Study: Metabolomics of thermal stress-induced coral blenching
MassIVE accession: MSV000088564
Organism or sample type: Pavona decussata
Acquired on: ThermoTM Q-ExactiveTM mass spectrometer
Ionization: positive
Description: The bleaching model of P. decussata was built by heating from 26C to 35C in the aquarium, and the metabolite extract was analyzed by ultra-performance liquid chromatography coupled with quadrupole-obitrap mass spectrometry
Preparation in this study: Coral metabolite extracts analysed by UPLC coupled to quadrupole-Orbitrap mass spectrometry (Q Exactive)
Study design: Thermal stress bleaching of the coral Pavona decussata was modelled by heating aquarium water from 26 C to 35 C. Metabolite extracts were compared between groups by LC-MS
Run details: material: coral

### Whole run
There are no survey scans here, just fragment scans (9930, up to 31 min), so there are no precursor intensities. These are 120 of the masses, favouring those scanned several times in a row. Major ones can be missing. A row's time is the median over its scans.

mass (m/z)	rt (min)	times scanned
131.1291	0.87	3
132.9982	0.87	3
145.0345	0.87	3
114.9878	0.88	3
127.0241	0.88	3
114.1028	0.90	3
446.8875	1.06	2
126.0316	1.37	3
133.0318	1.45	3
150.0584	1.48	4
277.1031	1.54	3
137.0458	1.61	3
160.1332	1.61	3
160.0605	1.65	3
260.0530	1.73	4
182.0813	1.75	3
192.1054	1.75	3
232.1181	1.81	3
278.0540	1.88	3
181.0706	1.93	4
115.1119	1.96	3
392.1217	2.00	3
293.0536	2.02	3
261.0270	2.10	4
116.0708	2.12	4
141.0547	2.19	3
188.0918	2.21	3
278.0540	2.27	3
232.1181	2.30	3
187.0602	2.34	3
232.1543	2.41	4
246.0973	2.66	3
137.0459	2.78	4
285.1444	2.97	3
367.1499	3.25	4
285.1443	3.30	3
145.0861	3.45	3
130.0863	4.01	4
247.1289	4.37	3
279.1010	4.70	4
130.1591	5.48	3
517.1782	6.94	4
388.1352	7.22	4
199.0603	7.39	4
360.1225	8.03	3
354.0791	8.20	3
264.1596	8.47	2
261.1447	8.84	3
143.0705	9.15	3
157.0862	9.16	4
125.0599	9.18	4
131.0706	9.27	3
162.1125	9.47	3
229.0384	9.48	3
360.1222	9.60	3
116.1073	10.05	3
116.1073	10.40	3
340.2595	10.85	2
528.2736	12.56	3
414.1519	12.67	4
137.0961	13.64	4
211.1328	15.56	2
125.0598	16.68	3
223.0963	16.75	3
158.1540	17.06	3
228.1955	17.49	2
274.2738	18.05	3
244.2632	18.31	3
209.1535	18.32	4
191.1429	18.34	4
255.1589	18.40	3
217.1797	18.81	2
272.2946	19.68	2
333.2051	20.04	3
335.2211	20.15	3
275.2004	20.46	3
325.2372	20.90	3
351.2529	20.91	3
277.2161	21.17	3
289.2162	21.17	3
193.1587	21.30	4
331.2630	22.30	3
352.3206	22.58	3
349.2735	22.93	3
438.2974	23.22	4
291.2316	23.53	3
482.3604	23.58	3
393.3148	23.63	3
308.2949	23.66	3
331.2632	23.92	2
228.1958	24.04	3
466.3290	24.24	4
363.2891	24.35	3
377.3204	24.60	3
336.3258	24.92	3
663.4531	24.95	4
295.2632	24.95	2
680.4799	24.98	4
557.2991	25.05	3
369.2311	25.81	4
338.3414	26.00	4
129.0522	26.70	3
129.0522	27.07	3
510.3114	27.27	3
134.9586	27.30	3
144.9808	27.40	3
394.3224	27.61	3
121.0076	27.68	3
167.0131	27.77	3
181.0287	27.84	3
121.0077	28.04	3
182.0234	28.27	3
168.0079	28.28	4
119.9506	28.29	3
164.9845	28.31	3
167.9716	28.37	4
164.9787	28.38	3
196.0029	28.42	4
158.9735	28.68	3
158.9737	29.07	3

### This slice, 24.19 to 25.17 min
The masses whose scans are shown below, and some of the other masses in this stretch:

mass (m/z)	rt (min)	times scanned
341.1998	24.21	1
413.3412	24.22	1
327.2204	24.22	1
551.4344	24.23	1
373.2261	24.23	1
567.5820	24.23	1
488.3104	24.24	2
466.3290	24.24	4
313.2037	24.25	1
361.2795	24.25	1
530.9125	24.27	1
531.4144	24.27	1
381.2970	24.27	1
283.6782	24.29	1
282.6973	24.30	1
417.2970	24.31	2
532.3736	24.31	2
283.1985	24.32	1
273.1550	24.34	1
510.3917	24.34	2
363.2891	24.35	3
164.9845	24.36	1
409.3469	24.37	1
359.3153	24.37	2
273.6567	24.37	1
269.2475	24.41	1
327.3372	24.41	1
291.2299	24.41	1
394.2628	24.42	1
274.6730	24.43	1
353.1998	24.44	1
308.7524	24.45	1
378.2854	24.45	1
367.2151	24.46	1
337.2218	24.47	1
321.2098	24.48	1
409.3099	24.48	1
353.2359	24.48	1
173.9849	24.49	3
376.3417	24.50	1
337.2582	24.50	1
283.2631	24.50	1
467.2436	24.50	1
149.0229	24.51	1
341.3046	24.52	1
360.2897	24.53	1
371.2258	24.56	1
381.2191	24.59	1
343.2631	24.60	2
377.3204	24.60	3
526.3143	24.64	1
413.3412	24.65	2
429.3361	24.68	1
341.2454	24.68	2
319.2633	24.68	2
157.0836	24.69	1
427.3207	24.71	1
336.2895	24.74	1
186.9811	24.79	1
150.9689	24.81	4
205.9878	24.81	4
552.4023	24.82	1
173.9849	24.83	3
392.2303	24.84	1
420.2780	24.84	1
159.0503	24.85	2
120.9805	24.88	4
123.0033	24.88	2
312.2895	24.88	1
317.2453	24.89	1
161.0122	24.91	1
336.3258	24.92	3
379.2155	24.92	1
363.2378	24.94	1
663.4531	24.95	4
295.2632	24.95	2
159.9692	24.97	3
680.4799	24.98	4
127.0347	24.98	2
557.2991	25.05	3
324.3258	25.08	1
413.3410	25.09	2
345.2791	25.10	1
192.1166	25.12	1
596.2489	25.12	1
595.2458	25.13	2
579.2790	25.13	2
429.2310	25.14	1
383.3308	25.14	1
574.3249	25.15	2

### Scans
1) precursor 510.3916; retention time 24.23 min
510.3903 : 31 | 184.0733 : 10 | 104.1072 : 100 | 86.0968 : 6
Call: [M+H]+ of LPC O-18:0, C26H56NO6P; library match, given at the level the spectrum supports. Branching and the place of the chain on the backbone are not determined. Belongs to ether lysophosphatidylcholine.
Peak formulas, by exact mass: m/z 510.3903 C26H57NO6P+ precursor | m/z 184.0733 C5H15NO4P+ | m/z 104.1072 C5H14NO+ | m/z 86.0968 C5H12N+

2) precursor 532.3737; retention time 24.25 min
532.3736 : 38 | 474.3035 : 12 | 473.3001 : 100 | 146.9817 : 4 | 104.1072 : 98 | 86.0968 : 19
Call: Appears at about the same time as scan 1, and the two masses fit one molecule, C26H56NO6P, as [M+H]+ there and [M+Na]+ here. [M+Na]+ of LPC O-18:0, C26H56NO6P; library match, given at the level the spectrum supports. (ether lysophosphatidylcholine).
Peak formulas, by exact mass: m/z 532.3736 C26H56NNaO6P+ precursor | m/z 473.3001 C23H47NaO6P+ (C3H9N lost) | m/z 146.9817 C2H5NaO4P+ | m/z 104.1072 C5H14NO+ | m/z 86.0968 C5H12N+

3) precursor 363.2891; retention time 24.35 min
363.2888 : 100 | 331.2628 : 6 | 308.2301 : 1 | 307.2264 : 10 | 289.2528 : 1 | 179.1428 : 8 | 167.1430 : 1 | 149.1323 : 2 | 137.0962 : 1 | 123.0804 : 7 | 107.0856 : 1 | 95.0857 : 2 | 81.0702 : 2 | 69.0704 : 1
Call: The ion is C23H39O3+. (p = 0.98).
Peak formulas, by exact mass: m/z 363.2888 C23H39O3+ precursor | m/z 331.2628 C22H35O2+ (CH4O lost) | m/z 307.2264 C19H31O3+ (C4H8 lost) | m/z 289.2528 C20H33O+ (C3H6O2 lost) | m/z 179.1428 C12H19O+ | m/z 167.1430 C11H19O+ | m/z 149.1323 C11H17+ | m/z 137.0962 C9H13O+ | m/z 123.0804 C8H11O+ | m/z 107.0856 C8H11+ | m/z 95.0857 C7H11+ | m/z 81.0702 C6H9+ | m/z 69.0704 C5H9+

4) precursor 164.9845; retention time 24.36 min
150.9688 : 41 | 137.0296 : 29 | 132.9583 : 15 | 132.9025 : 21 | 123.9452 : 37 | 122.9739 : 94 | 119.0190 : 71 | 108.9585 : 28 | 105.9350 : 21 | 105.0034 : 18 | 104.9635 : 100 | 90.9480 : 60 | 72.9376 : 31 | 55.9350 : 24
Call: Reads as inorganic or metal-containing ion. (p = 0.80)

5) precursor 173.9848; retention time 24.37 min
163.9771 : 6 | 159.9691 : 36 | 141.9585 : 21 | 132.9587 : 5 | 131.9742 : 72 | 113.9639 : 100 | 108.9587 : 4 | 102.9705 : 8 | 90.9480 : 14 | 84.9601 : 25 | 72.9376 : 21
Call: Reads as inorganic or metal-containing ion. (p = 0.80)

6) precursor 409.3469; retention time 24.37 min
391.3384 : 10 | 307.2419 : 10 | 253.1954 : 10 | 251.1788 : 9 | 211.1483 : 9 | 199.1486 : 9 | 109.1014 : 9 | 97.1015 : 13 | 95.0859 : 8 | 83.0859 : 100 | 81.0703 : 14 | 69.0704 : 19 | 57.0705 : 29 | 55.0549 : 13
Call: Ion formula probably C29H45O+. (p = 0.78).
Peak formulas, by exact mass: m/z 307.2419 C23H31+ | m/z 253.1954 C19H25+ | m/z 211.1483 C16H19+ | m/z 199.1486 C15H19+ | m/z 109.1014 C8H13+ | m/z 97.1015 C7H13+ | m/z 95.0859 C7H11+ | m/z 83.0859 C6H11+ | m/z 81.0703 C6H9+ | m/z 69.0704 C5H9+ | m/z 57.0705 C4H9+ | m/z 55.0549 C4H7+

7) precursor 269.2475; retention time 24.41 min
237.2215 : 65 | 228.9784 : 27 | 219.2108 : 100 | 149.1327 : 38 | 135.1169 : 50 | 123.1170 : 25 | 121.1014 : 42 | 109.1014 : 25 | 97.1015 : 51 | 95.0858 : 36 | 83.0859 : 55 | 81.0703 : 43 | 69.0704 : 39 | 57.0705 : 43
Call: The ion is C17H33O2+. (p = 1.00). Class: Fatty Acyls.
Peak formulas, by exact mass: m/z 237.2215 C16H29O+ (CH4O lost) | m/z 219.2108 C16H27+ | m/z 135.1169 C10H15+ | m/z 123.1170 C9H15+ | m/z 121.1014 C9H13+ | m/z 109.1014 C8H13+ | m/z 97.1015 C7H13+ | m/z 95.0858 C7H11+ | m/z 83.0859 C6H11+ | m/z 81.0703 C6H9+ | m/z 69.0704 C5H9+ | m/z 57.0705 C4H9+
Candidates for C17H34O3 [M+H-H2O]+, with the chance of each: methyl 7-hydroxyhexadecanoate, CCCCCCCCCC(O)CCCCCC(=O)OC 0.07 | methyl 10-hydroxyhexadecanoate, CCCCCCC(O)CCCCCCCCC(=O)OC 0.07 | methyl 8-hydroxyhexadecanoate, CCCCCCCCC(O)CCCCCCC(=O)OC 0.06 | methyl 6-hydroxyhexadecanoate, CCCCCCCCCCC(O)CCCCC(=O)OC 0.05 | methyl 9-hydroxyhexadecanoate, CCCCCCCC(O)CCCCCCCC(=O)OC 0.03 | none of these 0.72

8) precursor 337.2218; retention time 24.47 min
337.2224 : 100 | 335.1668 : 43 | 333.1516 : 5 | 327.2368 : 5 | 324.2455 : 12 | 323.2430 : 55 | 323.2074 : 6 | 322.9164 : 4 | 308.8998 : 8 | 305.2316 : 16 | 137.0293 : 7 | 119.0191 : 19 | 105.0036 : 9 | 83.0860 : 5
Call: By mass alone: 83.0860 C6H11+.

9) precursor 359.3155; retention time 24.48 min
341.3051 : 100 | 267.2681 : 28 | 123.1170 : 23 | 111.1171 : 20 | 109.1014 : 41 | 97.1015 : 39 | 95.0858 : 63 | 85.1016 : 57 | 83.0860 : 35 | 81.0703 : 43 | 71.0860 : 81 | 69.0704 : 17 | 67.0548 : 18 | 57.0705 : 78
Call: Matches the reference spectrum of MG 18:0: C21H42O4, ion [M+H]+.
Peak formulas, by exact mass: m/z 341.3051 C21H41O3+ (H2O lost) | m/z 267.2681 C18H35O+ (C3H8O3 lost) | m/z 123.1170 C9H15+ | m/z 111.1171 C8H15+ | m/z 109.1014 C8H13+ | m/z 97.1015 C7H13+ | m/z 95.0858 C7H11+ | m/z 85.1016 C6H13+ | m/z 83.0860 C6H11+ | m/z 81.0703 C6H9+ | m/z 71.0860 C5H11+ | m/z 69.0704 C5H9+ | m/z 67.0548 C5H7+ | m/z 57.0705 C4H9+

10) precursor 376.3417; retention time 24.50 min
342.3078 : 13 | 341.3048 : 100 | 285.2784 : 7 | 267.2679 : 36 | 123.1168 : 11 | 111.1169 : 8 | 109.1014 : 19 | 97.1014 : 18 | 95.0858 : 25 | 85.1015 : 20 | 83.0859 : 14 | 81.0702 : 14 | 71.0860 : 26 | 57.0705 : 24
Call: Level 3: C21H42O4 | [M+NH4]+ | MG 18:0 or isomer.
Peak formulas, by exact mass: m/z 341.3048 C21H41O3+ (H2O + NH3 lost) | m/z 285.2784 C18H37O2+ (C3H9NO2 lost) | m/z 267.2679 C18H35O+ | m/z 123.1168 C9H15+ | m/z 111.1169 C8H15+ | m/z 109.1014 C8H13+ | m/z 97.1014 C7H13+ | m/z 95.0858 C7H11+ | m/z 85.1015 C6H13+ | m/z 83.0859 C6H11+ | m/z 81.0702 C6H9+ | m/z 71.0860 C5H11+

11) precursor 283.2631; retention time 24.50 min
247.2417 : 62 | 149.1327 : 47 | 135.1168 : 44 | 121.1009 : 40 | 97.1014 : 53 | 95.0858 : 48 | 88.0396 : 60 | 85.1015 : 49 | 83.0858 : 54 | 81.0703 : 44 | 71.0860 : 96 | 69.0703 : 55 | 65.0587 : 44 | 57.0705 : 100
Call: Ion C18H35O2+, likely [M+H]+ of C18H34O2; structure open. (p = 0.75).
Peak formulas, by exact mass: m/z 247.2417 C18H31+ (2 H2O lost) | m/z 149.1327 C11H17+ | m/z 135.1168 C10H15+ | m/z 121.1009 C9H13+ | m/z 97.1014 C7H13+ | m/z 95.0858 C7H11+ | m/z 85.1015 C6H13+ | m/z 83.0858 C6H11+ | m/z 81.0703 C6H9+ | m/z 71.0860 C5H11+ | m/z 69.0703 C5H9+ | m/z 57.0705 C4H9+

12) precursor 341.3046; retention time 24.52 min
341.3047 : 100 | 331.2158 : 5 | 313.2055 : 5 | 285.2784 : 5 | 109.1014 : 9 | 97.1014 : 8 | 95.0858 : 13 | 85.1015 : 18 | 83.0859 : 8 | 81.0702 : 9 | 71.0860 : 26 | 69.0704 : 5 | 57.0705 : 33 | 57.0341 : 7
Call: Elutes with scan 10, and together they fit one molecule, C21H42O4, as [M+NH4]+ there and [M+H-H2O]+ here. The ion is then C21H41O3+.
Peak formulas, by exact mass: m/z 341.3047 C21H41O3+ precursor | m/z 285.2784 C18H37O2+ (C3H4O lost) | m/z 109.1014 C8H13+ | m/z 97.1014 C7H13+ | m/z 95.0858 C7H11+ | m/z 85.1015 C6H13+ | m/z 83.0859 C6H11+ | m/z 81.0702 C6H9+ | m/z 71.0860 C5H11+ | m/z 69.0704 C5H9+ | m/z 57.0705 C4H9+ | m/z 57.0341 C3H5O+

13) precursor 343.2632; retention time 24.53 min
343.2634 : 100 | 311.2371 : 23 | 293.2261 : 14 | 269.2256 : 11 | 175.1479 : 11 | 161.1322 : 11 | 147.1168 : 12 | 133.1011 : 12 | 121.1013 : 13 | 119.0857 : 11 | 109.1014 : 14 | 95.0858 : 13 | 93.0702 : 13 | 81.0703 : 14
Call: Tentatively the lipid FA 22:6 methyl ester (C23H34O2, [M+H]+). (p = 0.54).
Peak formulas, by exact mass: m/z 343.2634 C23H35O2+ precursor | m/z 311.2371 C22H31O+ (CH4O lost) | m/z 293.2261 C22H29+ | m/z 175.1479 C13H19+ | m/z 161.1322 C12H17+ | m/z 147.1168 C11H15+ | m/z 133.1011 C10H13+ | m/z 121.1013 C9H13+ | m/z 119.0857 C9H11+ | m/z 109.1014 C8H13+ | m/z 95.0858 C7H11+ | m/z 93.0702 C7H9+ | m/z 81.0703 C6H9+

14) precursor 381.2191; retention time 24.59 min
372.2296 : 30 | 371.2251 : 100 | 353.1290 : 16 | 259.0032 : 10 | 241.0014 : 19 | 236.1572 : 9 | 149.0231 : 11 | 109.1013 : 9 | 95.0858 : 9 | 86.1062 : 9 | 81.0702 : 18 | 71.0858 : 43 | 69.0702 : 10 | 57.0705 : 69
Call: Appears at about the same time as scan 13, and together they fit one molecule, C23H34O2, as [M+H]+ there and [M+K]+ here. That would make the ion C23H34KO2+.

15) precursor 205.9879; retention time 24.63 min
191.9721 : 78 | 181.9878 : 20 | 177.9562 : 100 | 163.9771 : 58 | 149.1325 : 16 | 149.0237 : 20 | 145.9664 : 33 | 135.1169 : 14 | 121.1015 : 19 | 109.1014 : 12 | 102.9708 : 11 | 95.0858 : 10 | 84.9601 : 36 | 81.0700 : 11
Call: Reads as inorganic or metal-containing ion. (p = 0.80)

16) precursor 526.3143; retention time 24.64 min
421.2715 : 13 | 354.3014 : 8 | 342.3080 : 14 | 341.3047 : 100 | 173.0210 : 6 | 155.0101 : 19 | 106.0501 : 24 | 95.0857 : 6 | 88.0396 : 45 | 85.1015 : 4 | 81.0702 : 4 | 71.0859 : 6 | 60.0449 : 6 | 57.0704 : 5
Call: Tentatively the lipid LPS 18:0 (C24H48NO9P, [M+H]+). (p = 0.68).
Peak formulas, by exact mass: m/z 421.2715 C21H42O6P+ | m/z 354.3014 C21H40NO3+ | m/z 341.3047 C21H41O3+ | m/z 173.0210 C3H10O6P+ | m/z 155.0101 C3H8O5P+ | m/z 106.0501 C3H8NO3+ | m/z 95.0857 C7H11+ | m/z 88.0396 C3H6NO2+ | m/z 85.1015 C6H13+ | m/z 81.0702 C6H9+ | m/z 71.0859 C5H11+ | m/z 60.0449 C2H6NO+ | m/z 57.0704 C4H9+

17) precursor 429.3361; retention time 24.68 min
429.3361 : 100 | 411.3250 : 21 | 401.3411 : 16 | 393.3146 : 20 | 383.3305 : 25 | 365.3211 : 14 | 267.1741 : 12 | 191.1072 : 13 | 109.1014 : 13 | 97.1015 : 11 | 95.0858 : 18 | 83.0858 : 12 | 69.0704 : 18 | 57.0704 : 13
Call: The ion is C28H45O3+. (p = 1.00). Class: Steroids and steroid derivatives.
Peak formulas, by exact mass: m/z 429.3361 C28H45O3+ precursor | m/z 411.3250 C28H43O2+ (H2O lost) | m/z 401.3411 C27H45O2+ (CO lost) | m/z 393.3146 C28H41O+ (2 H2O lost) | m/z 383.3305 C27H43O+ (CH2O2 lost) | m/z 365.3211 C27H41+ (CH2O2 + H2O lost) | m/z 191.1072 C12H15O2+ | m/z 109.1014 C8H13+ | m/z 97.1015 C7H13+ | m/z 95.0858 C7H11+ | m/z 83.0858 C6H11+ | m/z 69.0704 C5H9+ | m/z 57.0704 C4H9+

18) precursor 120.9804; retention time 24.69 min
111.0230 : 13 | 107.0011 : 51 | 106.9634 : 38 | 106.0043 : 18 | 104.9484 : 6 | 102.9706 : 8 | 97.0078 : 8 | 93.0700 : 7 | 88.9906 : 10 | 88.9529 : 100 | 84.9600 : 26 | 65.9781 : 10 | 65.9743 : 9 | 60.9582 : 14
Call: Losses from the precursor: 2 H2O to 84.9600, C2H4O2 to 60.9582.

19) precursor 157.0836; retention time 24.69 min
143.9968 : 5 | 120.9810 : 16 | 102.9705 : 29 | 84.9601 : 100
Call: The ion is C6H14NaO3+. Another ion of the same compound would help confirm this. Much of the strong signal is not assigned to this ion.

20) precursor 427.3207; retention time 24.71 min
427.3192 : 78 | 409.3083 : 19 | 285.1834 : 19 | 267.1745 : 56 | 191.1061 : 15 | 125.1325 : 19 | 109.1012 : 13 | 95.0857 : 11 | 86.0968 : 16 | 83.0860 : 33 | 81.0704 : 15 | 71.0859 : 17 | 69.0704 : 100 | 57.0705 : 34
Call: Level 4: C28H43O3+.
Peak formulas, by exact mass: m/z 427.3192 C28H43O3+ precursor | m/z 267.1745 C19H23O+ | m/z 191.1061 C12H15O2+ | m/z 125.1325 C9H17+ | m/z 109.1012 C8H13+ | m/z 95.0857 C7H11+ | m/z 83.0860 C6H11+ | m/z 81.0704 C6H9+ | m/z 71.0859 C5H11+ | m/z 69.0704 C5H9+ | m/z 57.0705 C4H9+

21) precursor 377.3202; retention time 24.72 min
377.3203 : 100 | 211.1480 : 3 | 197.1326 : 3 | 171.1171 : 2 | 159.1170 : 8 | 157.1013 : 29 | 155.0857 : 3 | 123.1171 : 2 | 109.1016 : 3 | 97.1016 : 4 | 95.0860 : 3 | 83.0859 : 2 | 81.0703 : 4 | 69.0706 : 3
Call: The ion is C28H41+. (p = 0.93). Class: Steroids and steroid derivatives.
Peak formulas, by exact mass: m/z 377.3203 C28H41+ precursor | m/z 211.1480 C16H19+ | m/z 197.1326 C15H17+ | m/z 171.1171 C13H15+ | m/z 159.1170 C12H15+ | m/z 157.1013 C12H13+ | m/z 155.0857 C12H11+ | m/z 123.1171 C9H15+ | m/z 109.1016 C8H13+ | m/z 97.1016 C7H13+ | m/z 95.0860 C7H11+ | m/z 83.0859 C6H11+ | m/z 81.0703 C6H9+ | m/z 69.0706 C5H9+

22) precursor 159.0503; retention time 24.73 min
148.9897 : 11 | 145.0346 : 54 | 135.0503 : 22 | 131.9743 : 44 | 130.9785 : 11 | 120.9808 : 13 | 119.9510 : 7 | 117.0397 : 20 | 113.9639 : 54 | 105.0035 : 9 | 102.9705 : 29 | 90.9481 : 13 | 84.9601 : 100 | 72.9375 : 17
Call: Losses from the precursor: C2H2O to 117.0397.

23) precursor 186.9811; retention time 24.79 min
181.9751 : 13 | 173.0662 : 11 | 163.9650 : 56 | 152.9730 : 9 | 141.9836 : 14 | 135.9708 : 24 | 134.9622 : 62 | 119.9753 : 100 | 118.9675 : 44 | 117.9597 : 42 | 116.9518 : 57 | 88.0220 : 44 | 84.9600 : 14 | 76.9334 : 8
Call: Reads as inorganic or metal-containing ion. (p = 0.80)

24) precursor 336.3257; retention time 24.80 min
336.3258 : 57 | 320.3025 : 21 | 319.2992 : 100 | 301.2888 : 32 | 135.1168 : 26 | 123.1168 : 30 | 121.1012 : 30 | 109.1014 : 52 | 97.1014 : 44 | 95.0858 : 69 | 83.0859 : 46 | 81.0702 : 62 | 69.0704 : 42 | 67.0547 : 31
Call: Ion C22H42NO+, likely [M+H]+ of C22H41NO; structure open. (p = 0.93).
Peak formulas, by exact mass: m/z 336.3258 C22H42NO+ precursor | m/z 319.2992 C22H39O+ (NH3 lost) | m/z 301.2888 C22H37+ (H2O + NH3 lost) | m/z 135.1168 C10H15+ | m/z 123.1168 C9H15+ | m/z 121.1012 C9H13+ | m/z 109.1014 C8H13+ | m/z 97.1014 C7H13+ | m/z 95.0858 C7H11+ | m/z 83.0859 C6H11+ | m/z 81.0702 C6H9+ | m/z 69.0704 C5H9+ | m/z 67.0547 C5H7+

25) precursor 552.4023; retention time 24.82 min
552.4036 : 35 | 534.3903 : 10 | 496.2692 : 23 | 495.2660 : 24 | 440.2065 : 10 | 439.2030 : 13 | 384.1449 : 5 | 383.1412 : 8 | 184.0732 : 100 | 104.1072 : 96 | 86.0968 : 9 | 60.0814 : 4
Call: [M+H]+ of LPC 20:0, C28H58NO7P (rule-based lipid annotation). The spectrum gives chain length, not branching or attachment site.
Peak formulas, by exact mass: m/z 552.4036 C28H59NO7P+ precursor | m/z 184.0732 C5H15NO4P+ | m/z 104.1072 C5H14NO+ | m/z 86.0968 C5H12N+ | m/z 60.0814 C3H10N+

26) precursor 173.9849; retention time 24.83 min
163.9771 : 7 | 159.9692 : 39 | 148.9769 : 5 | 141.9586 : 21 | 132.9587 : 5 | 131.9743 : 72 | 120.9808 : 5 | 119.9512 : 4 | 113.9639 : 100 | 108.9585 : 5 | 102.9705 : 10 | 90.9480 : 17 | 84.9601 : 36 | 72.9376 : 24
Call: Reads as inorganic or metal-containing ion. (p = 0.80)

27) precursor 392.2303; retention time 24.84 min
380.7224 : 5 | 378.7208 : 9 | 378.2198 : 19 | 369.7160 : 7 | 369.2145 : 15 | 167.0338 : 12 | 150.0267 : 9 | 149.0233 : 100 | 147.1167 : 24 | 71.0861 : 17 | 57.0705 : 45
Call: By mass alone: 147.1167 C11H15+, 71.0861 C5H11+, 57.0705 C4H9+.

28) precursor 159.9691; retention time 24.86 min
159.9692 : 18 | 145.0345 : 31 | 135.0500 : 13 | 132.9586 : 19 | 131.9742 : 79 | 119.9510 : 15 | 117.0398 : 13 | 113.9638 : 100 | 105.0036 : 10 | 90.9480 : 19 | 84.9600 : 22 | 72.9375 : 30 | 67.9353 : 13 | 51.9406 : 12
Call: Reads as inorganic or metal-containing ion. (p = 0.80)

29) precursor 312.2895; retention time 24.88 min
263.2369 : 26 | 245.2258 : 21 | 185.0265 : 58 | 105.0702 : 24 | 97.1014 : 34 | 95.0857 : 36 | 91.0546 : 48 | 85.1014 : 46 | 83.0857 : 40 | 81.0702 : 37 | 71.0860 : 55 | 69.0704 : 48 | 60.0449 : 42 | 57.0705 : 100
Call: The ion is C19H38NO2+. (p = 0.97).
Peak formulas, by exact mass: m/z 263.2369 C18H31O+ | m/z 105.0702 C8H9+ | m/z 97.1014 C7H13+ | m/z 95.0857 C7H11+ | m/z 91.0546 C7H7+ | m/z 85.1014 C6H13+ | m/z 83.0857 C6H11+ | m/z 81.0702 C6H9+ | m/z 71.0860 C5H11+ | m/z 69.0704 C5H9+ | m/z 60.0449 C2H6NO+ | m/z 57.0705 C4H9+

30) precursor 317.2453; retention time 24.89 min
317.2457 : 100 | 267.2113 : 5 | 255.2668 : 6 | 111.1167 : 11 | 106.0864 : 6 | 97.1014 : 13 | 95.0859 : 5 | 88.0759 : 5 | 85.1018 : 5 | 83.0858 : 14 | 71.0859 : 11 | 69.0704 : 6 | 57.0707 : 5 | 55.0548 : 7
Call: The ion is C19H34NaO2+. Another ion of the same compound would help confirm this. (p = 0.95).
Peak formulas, by exact mass: m/z 317.2457 C19H34NaO2+ precursor | m/z 111.1167 C8H15+ | m/z 97.1014 C7H13+ | m/z 95.0859 C7H11+ | m/z 85.1018 C6H13+ | m/z 83.0858 C6H11+ | m/z 71.0859 C5H11+ | m/z 69.0704 C5H9+ | m/z 57.0707 C4H9+ | m/z 55.0548 C4H7+

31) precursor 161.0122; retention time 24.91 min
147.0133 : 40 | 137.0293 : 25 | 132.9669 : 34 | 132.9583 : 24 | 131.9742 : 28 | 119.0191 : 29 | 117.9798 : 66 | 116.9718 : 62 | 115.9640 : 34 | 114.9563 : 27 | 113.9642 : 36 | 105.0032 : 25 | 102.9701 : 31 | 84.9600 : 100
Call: Reads as inorganic or metal-containing ion. (p = 0.80)

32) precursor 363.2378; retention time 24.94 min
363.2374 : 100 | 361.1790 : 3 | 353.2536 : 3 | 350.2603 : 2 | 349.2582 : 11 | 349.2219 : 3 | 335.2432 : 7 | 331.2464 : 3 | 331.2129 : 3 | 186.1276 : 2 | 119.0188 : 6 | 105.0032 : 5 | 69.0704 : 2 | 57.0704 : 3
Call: Losses from the precursor: CO to 335.2432, CH4O to 331.2129. By mass alone: 69.0704 C5H9+, 57.0704 C4H9+.

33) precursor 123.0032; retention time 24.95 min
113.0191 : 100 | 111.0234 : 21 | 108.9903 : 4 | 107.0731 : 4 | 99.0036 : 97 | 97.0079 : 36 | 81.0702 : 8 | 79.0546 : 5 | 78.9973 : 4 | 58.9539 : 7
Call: No annotation.

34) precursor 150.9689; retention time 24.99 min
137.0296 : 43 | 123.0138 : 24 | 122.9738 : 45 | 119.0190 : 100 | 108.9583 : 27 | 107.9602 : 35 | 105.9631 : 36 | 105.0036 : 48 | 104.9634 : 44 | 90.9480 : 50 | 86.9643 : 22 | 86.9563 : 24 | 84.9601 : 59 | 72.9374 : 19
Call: Losses from the precursor: CO to 122.9738, C2H2O to 108.9583, CH2O2 to 104.9634, C2H4O2 to 90.9480.

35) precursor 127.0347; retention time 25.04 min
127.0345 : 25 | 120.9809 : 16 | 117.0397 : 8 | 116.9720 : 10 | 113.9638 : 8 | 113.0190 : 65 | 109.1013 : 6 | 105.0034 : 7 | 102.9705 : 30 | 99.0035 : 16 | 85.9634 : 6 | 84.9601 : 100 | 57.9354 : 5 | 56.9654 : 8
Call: Losses from the precursor: C2H4 to 99.0035.

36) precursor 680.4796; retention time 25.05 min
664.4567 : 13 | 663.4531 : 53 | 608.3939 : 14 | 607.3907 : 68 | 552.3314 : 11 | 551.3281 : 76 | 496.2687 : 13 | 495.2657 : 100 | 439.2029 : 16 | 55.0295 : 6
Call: [M+NH4]+ of C42H63O4P; probably Tris(2,4-di-tert-butylphenyl)phosphate, CC(C)(C)c1ccc(OP(=O)(Oc2ccc(C(C)(C)C)cc2C(C)(C)C)Oc2ccc(C(C)(C)C)cc2C(C)(C)C)c(C(C)(C)C)c1 or a near isomer. (p = 0.86). Class: Organic phosphoric acids and derivatives.
Peak formulas, by exact mass: m/z 663.4531 C42H64O4P+ (NH3 lost) | m/z 607.3907 C38H56O4P+ (C4H11N lost) | m/z 551.3281 C34H48O4P+ | m/z 495.2657 C30H40O4P+ | m/z 439.2029 C26H32O4P+
Candidates for C42H63O4P [M+NH4]+, with the chance of each: Tris(2,4-di-tert-butylphenyl)phosphate, CC(C)(C)c1ccc(OP(=O)(Oc2ccc(C(C)(C)C)cc2C(C)(C)C)Oc2ccc(C(C)(C)C)cc2C(C)(C)C)c(C(C)(C)C)c1 0.40 | none of these 0.60

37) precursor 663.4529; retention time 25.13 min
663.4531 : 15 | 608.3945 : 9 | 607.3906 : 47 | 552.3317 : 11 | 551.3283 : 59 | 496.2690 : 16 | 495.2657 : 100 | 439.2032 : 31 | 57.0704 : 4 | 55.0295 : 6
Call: Comes out with scan 36, and the two masses fit one molecule, C42H63O4P, as [M+NH4]+ there and [M+H]+ here. C42H63O4P, seen as [M+H]+. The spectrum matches Tris(2,4-di-tert-butylphenyl)phosphate, CC(C)(C)c1ccc(OP(=O)(Oc2ccc(C(C)(C)C)cc2C(C)(C)C)Oc2ccc(C(C)(C)C)cc2C(C)(C)C)c(C(C)(C)C)c1 (MSI level 2).
Peak formulas, by exact mass: m/z 663.4531 C42H64O4P+ precursor | m/z 607.3906 C38H56O4P+ (C4H8 lost) | m/z 551.3283 C34H48O4P+ | m/z 495.2657 C30H40O4P+ | m/z 439.2032 C26H32O4P+

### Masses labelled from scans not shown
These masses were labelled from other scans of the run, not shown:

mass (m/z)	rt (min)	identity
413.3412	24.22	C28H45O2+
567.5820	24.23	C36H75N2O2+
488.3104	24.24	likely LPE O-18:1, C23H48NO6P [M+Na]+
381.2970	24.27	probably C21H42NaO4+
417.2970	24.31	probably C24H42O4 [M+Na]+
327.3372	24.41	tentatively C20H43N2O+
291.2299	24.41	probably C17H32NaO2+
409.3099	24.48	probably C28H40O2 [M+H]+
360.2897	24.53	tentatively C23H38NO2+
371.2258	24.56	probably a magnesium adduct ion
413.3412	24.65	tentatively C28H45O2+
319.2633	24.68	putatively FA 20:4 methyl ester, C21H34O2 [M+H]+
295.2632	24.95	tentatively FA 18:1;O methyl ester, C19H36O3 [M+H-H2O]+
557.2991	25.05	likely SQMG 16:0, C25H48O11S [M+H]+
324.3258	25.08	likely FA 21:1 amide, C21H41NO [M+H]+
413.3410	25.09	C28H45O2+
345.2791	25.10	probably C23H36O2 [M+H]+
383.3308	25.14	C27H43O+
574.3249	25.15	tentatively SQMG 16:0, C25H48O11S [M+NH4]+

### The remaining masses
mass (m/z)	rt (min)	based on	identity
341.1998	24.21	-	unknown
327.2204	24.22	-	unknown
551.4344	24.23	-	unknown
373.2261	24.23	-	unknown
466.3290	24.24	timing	probably [M+H]+ of the molecule that gives 488.3104 (likely LPE O-18:1)
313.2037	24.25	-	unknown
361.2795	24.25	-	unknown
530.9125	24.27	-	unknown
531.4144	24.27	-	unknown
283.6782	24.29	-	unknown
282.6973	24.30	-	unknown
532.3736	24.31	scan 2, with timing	probably [M+Na]+ of the molecule that gives 510.3917 (putatively LPC O-18:0)
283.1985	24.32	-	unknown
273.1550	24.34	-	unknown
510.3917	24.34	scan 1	putatively LPC O-18:0, C26H56NO6P [M+H]+
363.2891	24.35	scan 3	C23H39O3+
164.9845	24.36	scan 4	probably an inorganic or metal-containing ion
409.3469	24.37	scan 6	tentatively C29H45O+
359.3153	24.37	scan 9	putatively MG 18:0, C21H42O4 [M+H]+
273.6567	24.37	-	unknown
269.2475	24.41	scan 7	C17H33O2+
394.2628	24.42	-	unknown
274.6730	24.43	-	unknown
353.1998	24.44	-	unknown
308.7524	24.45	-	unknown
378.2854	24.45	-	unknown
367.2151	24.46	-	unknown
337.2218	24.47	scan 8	unknown
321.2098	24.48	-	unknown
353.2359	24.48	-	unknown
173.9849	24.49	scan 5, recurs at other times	probably an inorganic or metal-containing ion (perhaps background, or a peak's tail)
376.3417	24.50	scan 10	tentatively MG 18:0 or an isomer, C21H42O4 [M+NH4]+
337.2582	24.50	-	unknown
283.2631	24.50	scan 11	probably C18H34O2 [M+H]+
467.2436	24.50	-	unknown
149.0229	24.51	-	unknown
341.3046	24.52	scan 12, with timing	probably [M+H-H2O]+ of the molecule that gives 376.3417 (tentatively MG 18:0 or an isomer)
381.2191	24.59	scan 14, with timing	probably [M+K]+ of the molecule that gives 343.2631 (tentatively FA 22:6 methyl ester)
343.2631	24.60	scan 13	tentatively FA 22:6 methyl ester, C23H34O2 [M+H]+
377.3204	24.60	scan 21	C28H41+
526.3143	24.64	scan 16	tentatively LPS 18:0, C24H48NO9P [M+H]+
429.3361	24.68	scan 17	C28H45O3+
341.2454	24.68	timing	probably [M+Na]+ of the molecule that gives 319.2633 (putatively FA 20:4 methyl ester)
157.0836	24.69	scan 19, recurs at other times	probably C6H14NaO3+ (the spectrum may be mixed) (perhaps background, or a peak's tail)
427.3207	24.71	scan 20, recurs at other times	C28H43O3+ (perhaps background, or a peak's tail)
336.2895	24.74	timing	probably [M+NH4]+ of the molecule that gives 319.2633 (putatively FA 20:4 methyl ester)
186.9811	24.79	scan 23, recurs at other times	probably an inorganic or metal-containing ion (perhaps background, or a peak's tail)
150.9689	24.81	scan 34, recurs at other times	unknown (perhaps background, or a peak's tail)
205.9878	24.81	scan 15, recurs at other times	probably an inorganic or metal-containing ion (perhaps background, or a peak's tail)
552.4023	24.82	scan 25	LPC 20:0, C28H58NO7P [M+H]+
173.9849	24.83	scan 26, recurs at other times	probably an inorganic or metal-containing ion (perhaps background, or a peak's tail)
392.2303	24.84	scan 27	unknown
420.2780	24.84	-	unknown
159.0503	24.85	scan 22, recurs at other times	unknown (perhaps background, or a peak's tail)
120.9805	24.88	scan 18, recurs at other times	unknown (perhaps background, or a peak's tail)
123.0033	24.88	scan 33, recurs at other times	unknown (perhaps background, or a peak's tail)
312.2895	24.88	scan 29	C19H38NO2+
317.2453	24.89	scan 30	probably C19H34NaO2+
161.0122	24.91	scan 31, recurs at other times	probably an inorganic or metal-containing ion (perhaps background, or a peak's tail)
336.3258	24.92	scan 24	probably C22H41NO [M+H]+
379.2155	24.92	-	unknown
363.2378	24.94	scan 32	unknown
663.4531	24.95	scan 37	putatively Tris(2,4-di-tert-butylphenyl)phosphate, C42H63O4P [M+H]+, usually a lab contaminant
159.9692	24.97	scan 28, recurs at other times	probably an inorganic or metal-containing ion (perhaps background, or a peak's tail)
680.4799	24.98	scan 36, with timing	probably [M+NH4]+ of the molecule that gives 663.4531 (putatively Tris(2,4-di-tert-butylphenyl)phosphate), usually a lab contaminant
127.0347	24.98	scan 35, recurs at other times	unknown (perhaps background, or a peak's tail)
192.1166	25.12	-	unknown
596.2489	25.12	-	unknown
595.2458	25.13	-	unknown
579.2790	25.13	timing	probably [M+Na]+ of the molecule that gives 557.2991 (likely SQMG 16:0)
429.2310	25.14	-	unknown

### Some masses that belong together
- At 24.24 min, 2 masses probably come from one molecule, likely LPE O-18:1 (C23H48NO6P): 488.3104 [M+Na]+ and 466.3290 [M+H]+.
- At 24.34 min, 2 masses probably come from one molecule, putatively LPC O-18:0 (C26H56NO6P): 510.3917 [M+H]+ and 532.3736 [M+Na]+.
- At 24.50 min, 2 masses probably come from one molecule, tentatively MG 18:0 or an isomer (C21H42O4): 376.3417 [M+NH4]+ and 341.3046 [M+H-H2O]+.
- At 24.60 min, 2 masses probably come from one molecule, tentatively FA 22:6 methyl ester (C23H34O2): 343.2631 [M+H]+ and 381.2191 [M+K]+.
- At 24.68 min, 3 masses probably come from one molecule, putatively FA 20:4 methyl ester (C21H34O2): 319.2633 [M+H]+, 341.2454 [M+Na]+ and 336.2895 [M+NH4]+.
- At 24.95 min, 2 masses probably come from one molecule, putatively Tris(2,4-di-tert-butylphenyl)phosphate (C42H63O4P), usually a lab contaminant: 663.4531 [M+H]+ and 680.4799 [M+NH4]+.
- At 25.05 min, 2 masses probably come from one molecule, likely SQMG 16:0 (C25H48O11S): 557.2991 [M+H]+ and 579.2790 [M+Na]+.